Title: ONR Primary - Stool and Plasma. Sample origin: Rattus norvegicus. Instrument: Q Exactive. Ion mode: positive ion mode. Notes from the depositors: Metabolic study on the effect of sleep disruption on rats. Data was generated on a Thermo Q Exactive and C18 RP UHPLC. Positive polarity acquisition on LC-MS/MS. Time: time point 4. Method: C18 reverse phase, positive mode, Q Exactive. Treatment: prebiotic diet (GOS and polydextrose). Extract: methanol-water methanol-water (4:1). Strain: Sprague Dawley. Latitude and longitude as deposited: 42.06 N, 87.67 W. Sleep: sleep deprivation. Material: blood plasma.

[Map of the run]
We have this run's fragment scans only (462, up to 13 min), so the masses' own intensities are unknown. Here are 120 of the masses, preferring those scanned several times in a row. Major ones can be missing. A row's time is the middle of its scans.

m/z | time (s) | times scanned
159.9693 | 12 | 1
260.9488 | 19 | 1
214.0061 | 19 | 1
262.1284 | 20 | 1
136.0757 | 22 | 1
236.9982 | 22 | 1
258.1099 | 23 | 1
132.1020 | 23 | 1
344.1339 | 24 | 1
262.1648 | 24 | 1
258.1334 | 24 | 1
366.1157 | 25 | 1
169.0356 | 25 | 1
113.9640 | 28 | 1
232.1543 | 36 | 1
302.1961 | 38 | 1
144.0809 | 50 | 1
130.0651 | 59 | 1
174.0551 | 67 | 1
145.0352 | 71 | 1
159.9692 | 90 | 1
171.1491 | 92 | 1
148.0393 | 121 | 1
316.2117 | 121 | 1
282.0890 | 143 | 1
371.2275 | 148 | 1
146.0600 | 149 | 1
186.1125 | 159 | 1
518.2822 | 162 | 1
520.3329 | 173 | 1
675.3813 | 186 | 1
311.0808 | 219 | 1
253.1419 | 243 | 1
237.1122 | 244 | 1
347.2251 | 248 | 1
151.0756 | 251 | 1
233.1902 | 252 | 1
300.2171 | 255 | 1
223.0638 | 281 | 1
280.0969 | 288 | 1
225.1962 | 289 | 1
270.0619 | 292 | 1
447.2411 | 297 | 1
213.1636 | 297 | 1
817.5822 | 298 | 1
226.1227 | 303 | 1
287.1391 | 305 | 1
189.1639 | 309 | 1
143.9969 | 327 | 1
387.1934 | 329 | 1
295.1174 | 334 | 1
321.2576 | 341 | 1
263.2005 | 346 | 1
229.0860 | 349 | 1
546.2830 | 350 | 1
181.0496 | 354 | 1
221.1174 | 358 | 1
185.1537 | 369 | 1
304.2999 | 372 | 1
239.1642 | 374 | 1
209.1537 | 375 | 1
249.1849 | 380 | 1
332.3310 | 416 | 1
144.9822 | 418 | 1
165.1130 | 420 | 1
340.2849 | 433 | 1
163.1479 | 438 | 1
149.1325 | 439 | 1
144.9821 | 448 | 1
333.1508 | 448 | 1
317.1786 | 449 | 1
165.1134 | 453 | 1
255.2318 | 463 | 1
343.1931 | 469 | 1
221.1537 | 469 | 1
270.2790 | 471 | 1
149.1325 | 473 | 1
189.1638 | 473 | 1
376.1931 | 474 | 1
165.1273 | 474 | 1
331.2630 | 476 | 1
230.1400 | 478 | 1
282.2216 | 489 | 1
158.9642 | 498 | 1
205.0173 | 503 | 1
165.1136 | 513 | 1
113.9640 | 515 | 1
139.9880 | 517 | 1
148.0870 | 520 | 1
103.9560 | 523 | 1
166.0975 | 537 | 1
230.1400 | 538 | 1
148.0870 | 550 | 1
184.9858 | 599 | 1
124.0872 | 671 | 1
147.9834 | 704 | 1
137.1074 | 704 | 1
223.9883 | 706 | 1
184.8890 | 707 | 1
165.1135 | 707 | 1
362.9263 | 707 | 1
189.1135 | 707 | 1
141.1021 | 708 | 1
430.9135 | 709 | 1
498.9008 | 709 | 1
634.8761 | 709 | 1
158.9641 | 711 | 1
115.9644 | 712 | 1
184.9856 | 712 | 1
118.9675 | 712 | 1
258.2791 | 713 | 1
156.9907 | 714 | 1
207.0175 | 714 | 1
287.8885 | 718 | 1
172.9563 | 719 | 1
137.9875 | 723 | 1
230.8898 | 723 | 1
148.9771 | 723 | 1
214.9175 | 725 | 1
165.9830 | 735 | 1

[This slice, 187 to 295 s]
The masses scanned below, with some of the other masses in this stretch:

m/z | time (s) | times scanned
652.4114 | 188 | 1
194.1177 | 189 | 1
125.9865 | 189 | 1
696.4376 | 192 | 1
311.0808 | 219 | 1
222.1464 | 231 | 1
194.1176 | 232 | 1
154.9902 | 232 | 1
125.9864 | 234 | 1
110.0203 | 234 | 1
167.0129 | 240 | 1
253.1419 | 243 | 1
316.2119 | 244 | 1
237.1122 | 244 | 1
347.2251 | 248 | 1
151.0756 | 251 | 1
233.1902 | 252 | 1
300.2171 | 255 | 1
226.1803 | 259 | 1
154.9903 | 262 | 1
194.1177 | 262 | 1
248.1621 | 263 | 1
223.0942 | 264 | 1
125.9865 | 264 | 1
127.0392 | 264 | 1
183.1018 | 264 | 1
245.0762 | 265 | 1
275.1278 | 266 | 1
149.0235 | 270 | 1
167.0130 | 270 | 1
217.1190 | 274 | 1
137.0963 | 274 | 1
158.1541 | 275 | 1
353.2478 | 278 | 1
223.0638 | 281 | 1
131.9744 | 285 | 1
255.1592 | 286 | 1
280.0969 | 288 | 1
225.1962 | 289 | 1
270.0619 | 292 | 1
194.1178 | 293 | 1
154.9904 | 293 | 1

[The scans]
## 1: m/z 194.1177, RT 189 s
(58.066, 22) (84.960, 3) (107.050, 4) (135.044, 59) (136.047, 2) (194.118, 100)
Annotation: [M]+ of C11H16NO2; best candidate, uncertain: (4-carboxyphenyl)methyl-trimethylazanium, C[N+](C)(C)Cc1ccc(C(=O)O)cc1. Confidence 0.58.
Candidates for C11H16NO2 [M]+, with the chance of each: (4-carboxyphenyl)methyl-trimethylazanium, C[N+](C)(C)Cc1ccc(C(=O)O)cc1 0.58; (3-carboxyphenyl)methyl-trimethylazanium, C[N+](C)(C)Cc1cccc(C(=O)O)c1 0.06; other 0.36
Assigned peaks: m/z 58.066 C3H8N+; m/z 107.050 C7H7O+; m/z 135.044 C8H7O2+; m/z 194.118 C11H16NO2+ (precursor)

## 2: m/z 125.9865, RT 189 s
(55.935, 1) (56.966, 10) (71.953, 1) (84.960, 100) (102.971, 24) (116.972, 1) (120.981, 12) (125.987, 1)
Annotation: Likely calcium adduct ion: CaC3H4NO2+. Confidence 0.65.

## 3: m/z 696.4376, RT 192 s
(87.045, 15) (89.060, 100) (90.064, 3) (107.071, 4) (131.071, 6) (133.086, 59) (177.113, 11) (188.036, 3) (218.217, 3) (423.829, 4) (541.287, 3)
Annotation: Likely HO-PEG15-OH, OCCOCCOCCOCCOCCOCCOCCOCCOCCOCCOCCOCCOCCOCCOCCO (C30H62O16, [M+NH4]+). Confidence 0.89. Likely class: Organooxygen compounds.
Candidates for C30H62O16 [M+NH4]+, with the chance of each: HO-PEG15-OH, OCCOCCOCCOCCOCCOCCOCCOCCOCCOCCOCCOCCOCCOCCOCCO 0.89; other 0.11
Assigned peaks: m/z 87.045 C4H7O2+; m/z 89.060 C4H9O2+ (piece *CCOCCO); m/z 131.071 C6H11O3+; m/z 133.086 C6H13O3+ (piece *CCOCCOCCO); m/z 177.113 C8H17O4+ (piece *CCOCCOCCOCCO)

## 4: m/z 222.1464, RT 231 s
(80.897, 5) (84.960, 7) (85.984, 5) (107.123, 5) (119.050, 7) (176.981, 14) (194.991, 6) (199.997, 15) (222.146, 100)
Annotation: The ion is C11H21NNaO2+. This ion alone may not settle the call.

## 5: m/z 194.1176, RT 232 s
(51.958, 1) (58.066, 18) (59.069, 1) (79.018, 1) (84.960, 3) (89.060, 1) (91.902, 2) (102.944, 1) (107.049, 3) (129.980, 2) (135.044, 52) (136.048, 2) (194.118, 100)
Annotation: [M]+ of C11H16NO2; best candidate, uncertain: (4-carboxyphenyl)methyl-trimethylazanium, C[N+](C)(C)Cc1ccc(C(=O)O)cc1. Confidence 0.57.
Candidates for C11H16NO2 [M]+, with the chance of each: (4-carboxyphenyl)methyl-trimethylazanium, C[N+](C)(C)Cc1ccc(C(=O)O)cc1 0.57; (3-carboxyphenyl)methyl-trimethylazanium, C[N+](C)(C)Cc1cccc(C(=O)O)c1 0.06; other 0.37
Assigned peaks: m/z 58.066 C3H8N+; m/z 107.049 C7H7O+; m/z 135.044 C8H7O2+; m/z 194.118 C11H16NO2+ (precursor)

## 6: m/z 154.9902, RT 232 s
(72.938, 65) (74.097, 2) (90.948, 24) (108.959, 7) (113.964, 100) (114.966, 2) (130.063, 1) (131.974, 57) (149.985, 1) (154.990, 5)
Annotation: Reads as inorganic or metal-containing ion. Confidence 0.80.

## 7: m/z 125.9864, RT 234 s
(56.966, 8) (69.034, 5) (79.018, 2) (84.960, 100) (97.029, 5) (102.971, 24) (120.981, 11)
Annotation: Likely calcium adduct ion: CaC3H4NO2+. Confidence 0.65.

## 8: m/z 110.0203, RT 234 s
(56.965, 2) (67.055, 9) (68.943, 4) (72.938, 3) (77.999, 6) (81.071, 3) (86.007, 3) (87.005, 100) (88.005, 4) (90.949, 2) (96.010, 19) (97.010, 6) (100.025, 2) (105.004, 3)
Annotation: Reads as inorganic or metal-containing ion. A better scan would help confirm this. Confidence 0.90.

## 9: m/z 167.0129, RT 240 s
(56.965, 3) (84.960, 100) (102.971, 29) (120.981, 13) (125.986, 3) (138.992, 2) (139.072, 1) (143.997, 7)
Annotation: Reads as inorganic or metal-containing ion. Confidence 0.80.

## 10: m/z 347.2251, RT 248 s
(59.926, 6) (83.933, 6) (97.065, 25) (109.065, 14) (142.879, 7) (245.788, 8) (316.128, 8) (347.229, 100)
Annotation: Small ions: 109.065 C7H9O+, 97.065 C6H9O+.

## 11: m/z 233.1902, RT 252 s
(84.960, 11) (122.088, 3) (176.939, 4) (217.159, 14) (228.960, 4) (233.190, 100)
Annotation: Best ion formula, uncertain: C16H25O+.

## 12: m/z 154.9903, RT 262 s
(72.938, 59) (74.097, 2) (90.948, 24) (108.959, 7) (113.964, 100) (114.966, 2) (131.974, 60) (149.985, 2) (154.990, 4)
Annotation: Reads as inorganic or metal-containing ion. Confidence 0.80.

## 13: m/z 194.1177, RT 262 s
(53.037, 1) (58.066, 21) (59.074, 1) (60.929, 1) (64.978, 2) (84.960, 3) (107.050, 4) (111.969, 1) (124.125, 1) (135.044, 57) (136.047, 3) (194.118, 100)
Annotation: [M]+ of C11H16NO2; best candidate, uncertain: (4-carboxyphenyl)methyl-trimethylazanium, C[N+](C)(C)Cc1ccc(C(=O)O)cc1. Confidence 0.58.
Candidates for C11H16NO2 [M]+, with the chance of each: (4-carboxyphenyl)methyl-trimethylazanium, C[N+](C)(C)Cc1ccc(C(=O)O)cc1 0.58; (3-carboxyphenyl)methyl-trimethylazanium, C[N+](C)(C)Cc1cccc(C(=O)O)c1 0.06; other 0.36
Assigned peaks: m/z 58.066 C3H8N+; m/z 107.050 C7H7O+; m/z 135.044 C8H7O2+; m/z 194.118 C11H16NO2+ (precursor)

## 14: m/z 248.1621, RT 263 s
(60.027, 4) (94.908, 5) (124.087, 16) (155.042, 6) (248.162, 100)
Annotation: Best ion formula, uncertain: C13H23NNaO2+. This ion alone may not settle the call.

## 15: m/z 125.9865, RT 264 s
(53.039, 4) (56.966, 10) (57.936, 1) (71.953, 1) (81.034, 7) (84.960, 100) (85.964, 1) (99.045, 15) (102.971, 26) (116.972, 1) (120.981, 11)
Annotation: Likely calcium adduct ion: CaC3H4NO2+. Confidence 0.65.

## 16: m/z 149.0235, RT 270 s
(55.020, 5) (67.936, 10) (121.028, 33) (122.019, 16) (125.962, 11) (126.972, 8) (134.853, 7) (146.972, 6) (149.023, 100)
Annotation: Best ion formula, uncertain: C8H5O3+.

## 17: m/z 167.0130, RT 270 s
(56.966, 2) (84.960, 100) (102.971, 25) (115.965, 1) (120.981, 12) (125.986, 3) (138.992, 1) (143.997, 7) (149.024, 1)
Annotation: Reads as inorganic or metal-containing ion. Confidence 0.80.

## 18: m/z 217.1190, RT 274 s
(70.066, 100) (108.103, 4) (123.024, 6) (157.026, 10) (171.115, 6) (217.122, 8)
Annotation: Best ion formula, uncertain: C9H17N2O4+. A better scan would help confirm this. Confidence 0.50.
Candidates for C9H16N2O4 [M+H]+, with the chance of each: prolylthreonine, CC(O)C(NC(=O)C1CCCN1)C(=O)O 0.32; other 0.68
Assigned peaks: m/z 70.066 C4H8N+

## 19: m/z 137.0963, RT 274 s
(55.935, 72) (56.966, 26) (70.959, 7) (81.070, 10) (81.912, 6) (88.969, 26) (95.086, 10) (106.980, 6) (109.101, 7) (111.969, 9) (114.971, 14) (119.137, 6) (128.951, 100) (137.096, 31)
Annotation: Best ion formula, uncertain: C9H13O+. Some main peaks are unassigned, so the spectrum may be mixed.

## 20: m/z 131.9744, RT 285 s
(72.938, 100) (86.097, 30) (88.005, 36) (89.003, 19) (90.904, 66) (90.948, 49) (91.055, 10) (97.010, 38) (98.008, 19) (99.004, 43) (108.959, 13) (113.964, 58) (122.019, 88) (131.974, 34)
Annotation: Reads as inorganic or metal-containing ion. Confidence 0.80.

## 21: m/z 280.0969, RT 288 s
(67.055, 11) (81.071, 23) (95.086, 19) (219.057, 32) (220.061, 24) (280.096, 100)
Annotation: Best ion formula, uncertain: C18H16OP+. What was isolated is the M+1 isotope of that ion.

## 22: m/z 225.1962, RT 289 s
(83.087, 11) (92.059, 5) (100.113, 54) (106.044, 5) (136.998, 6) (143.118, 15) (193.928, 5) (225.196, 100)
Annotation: Likely Dicyclohexylurea, O=C(NC1CCCCC1)NC1CCCCC1 (C13H24N2O, [M+H]+). Confidence 0.83. Likely class: Organic carbonic acids and derivatives. A better scan would help confirm this.
Candidates for C13H24N2O [M+H]+, with the chance of each: Dicyclohexylurea, O=C(NC1CCCCC1)NC1CCCCC1 0.83; other 0.17
Assigned peaks: m/z 83.087 C6H11+ (piece *C1CCCCC1); m/z 100.113 C6H14N+ (piece *NC1CCCCC1); m/z 143.118 C7H15N2O+ (piece *NC(=O)NC1CCCCC1); m/z 225.196 C13H25N2O+ (precursor)

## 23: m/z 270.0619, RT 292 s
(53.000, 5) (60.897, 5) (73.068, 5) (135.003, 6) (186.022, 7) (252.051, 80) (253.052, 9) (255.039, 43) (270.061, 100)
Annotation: Best ion formula, uncertain: C12H16NO2S2+. Confidence 0.73.
Assigned peaks: m/z 252.051 C12H14NOS2+; m/z 255.039 C11H13NO2S2+•; m/z 270.061 C12H16NO2S2+ (precursor)

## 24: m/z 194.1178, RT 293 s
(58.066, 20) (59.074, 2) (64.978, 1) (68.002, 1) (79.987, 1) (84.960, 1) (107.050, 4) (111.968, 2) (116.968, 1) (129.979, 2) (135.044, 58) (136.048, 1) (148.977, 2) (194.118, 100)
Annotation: [M]+ of C11H16NO2; best candidate, uncertain: (4-carboxyphenyl)methyl-trimethylazanium, C[N+](C)(C)Cc1ccc(C(=O)O)cc1. Confidence 0.58.
Candidates for C11H16NO2 [M]+, with the chance of each: (4-carboxyphenyl)methyl-trimethylazanium, C[N+](C)(C)Cc1ccc(C(=O)O)cc1 0.58; (3-carboxyphenyl)methyl-trimethylazanium, C[N+](C)(C)Cc1cccc(C(=O)O)c1 0.06; other 0.36
Assigned peaks: m/z 58.066 C3H8N+; m/z 107.050 C7H7O+; m/z 135.044 C8H7O2+; m/z 194.118 C11H16NO2+ (precursor)

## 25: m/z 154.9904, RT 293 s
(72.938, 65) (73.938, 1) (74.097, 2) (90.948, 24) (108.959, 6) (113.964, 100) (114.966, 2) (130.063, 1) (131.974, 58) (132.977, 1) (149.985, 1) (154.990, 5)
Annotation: Reads as inorganic or metal-containing ion. Confidence 0.80.

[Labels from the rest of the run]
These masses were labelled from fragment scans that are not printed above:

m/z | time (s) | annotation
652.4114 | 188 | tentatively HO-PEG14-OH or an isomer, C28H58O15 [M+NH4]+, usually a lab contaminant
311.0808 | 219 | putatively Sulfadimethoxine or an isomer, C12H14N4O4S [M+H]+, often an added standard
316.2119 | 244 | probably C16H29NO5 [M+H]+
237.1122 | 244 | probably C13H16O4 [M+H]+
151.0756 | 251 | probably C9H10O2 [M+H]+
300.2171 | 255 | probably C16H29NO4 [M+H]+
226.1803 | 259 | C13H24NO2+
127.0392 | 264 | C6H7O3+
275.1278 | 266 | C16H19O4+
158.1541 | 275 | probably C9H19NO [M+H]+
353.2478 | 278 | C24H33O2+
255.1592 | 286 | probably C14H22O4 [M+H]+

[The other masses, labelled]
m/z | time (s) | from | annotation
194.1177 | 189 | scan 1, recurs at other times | tentatively (4-carboxyphenyl)methyl-trimethylazanium, C11H16NO2 [M]+, usually a lab contaminant (perhaps background, or a peak's tail)
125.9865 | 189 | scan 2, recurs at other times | probably a calcium adduct ion (perhaps background, or a peak's tail)
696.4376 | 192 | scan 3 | likely HO-PEG15-OH, C30H62O16 [M+NH4]+, usually a lab contaminant
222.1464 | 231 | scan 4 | probably C11H21NNaO2+
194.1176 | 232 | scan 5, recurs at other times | tentatively (4-carboxyphenyl)methyl-trimethylazanium, C11H16NO2 [M]+, usually a lab contaminant (perhaps background, or a peak's tail)
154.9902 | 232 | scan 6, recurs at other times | probably an inorganic or metal-containing ion (perhaps background, or a peak's tail)
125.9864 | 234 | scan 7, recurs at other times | probably a calcium adduct ion (perhaps background, or a peak's tail)
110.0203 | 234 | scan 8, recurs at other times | probably an inorganic or metal-containing ion (perhaps background, or a peak's tail)
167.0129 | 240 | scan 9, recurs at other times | probably an inorganic or metal-containing ion (perhaps background, or a peak's tail)
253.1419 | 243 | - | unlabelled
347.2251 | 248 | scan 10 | unlabelled
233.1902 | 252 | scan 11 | tentatively C16H25O+
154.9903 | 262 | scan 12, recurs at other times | probably an inorganic or metal-containing ion (perhaps background, or a peak's tail)
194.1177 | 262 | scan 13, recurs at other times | tentatively (4-carboxyphenyl)methyl-trimethylazanium, C11H16NO2 [M]+, usually a lab contaminant (perhaps background, or a peak's tail)
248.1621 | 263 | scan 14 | tentatively C13H23NNaO2+
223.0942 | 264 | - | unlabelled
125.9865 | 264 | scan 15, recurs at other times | probably a calcium adduct ion (perhaps background, or a peak's tail)
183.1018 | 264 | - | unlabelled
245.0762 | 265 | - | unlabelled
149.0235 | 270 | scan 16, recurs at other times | tentatively C8H5O3+ (perhaps background, or a peak's tail)
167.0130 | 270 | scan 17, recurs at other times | probably an inorganic or metal-containing ion (perhaps background, or a peak's tail)
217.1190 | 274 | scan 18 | tentatively C9H17N2O4+
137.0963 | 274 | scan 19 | tentatively C9H13O+ (the spectrum may be mixed)
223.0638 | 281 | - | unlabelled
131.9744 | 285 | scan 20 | probably an inorganic or metal-containing ion
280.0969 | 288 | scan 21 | perhaps an isotope peak of C18H16OP+
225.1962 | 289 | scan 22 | likely Dicyclohexylurea, C13H24N2O [M+H]+, usually a lab contaminant
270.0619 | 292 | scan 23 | tentatively C12H16NO2S2+
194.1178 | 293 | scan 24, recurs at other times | tentatively (4-carboxyphenyl)methyl-trimethylazanium, C11H16NO2 [M]+, usually a lab contaminant (perhaps background, or a peak's tail)
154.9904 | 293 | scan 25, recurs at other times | probably an inorganic or metal-containing ion (perhaps background, or a peak's tail)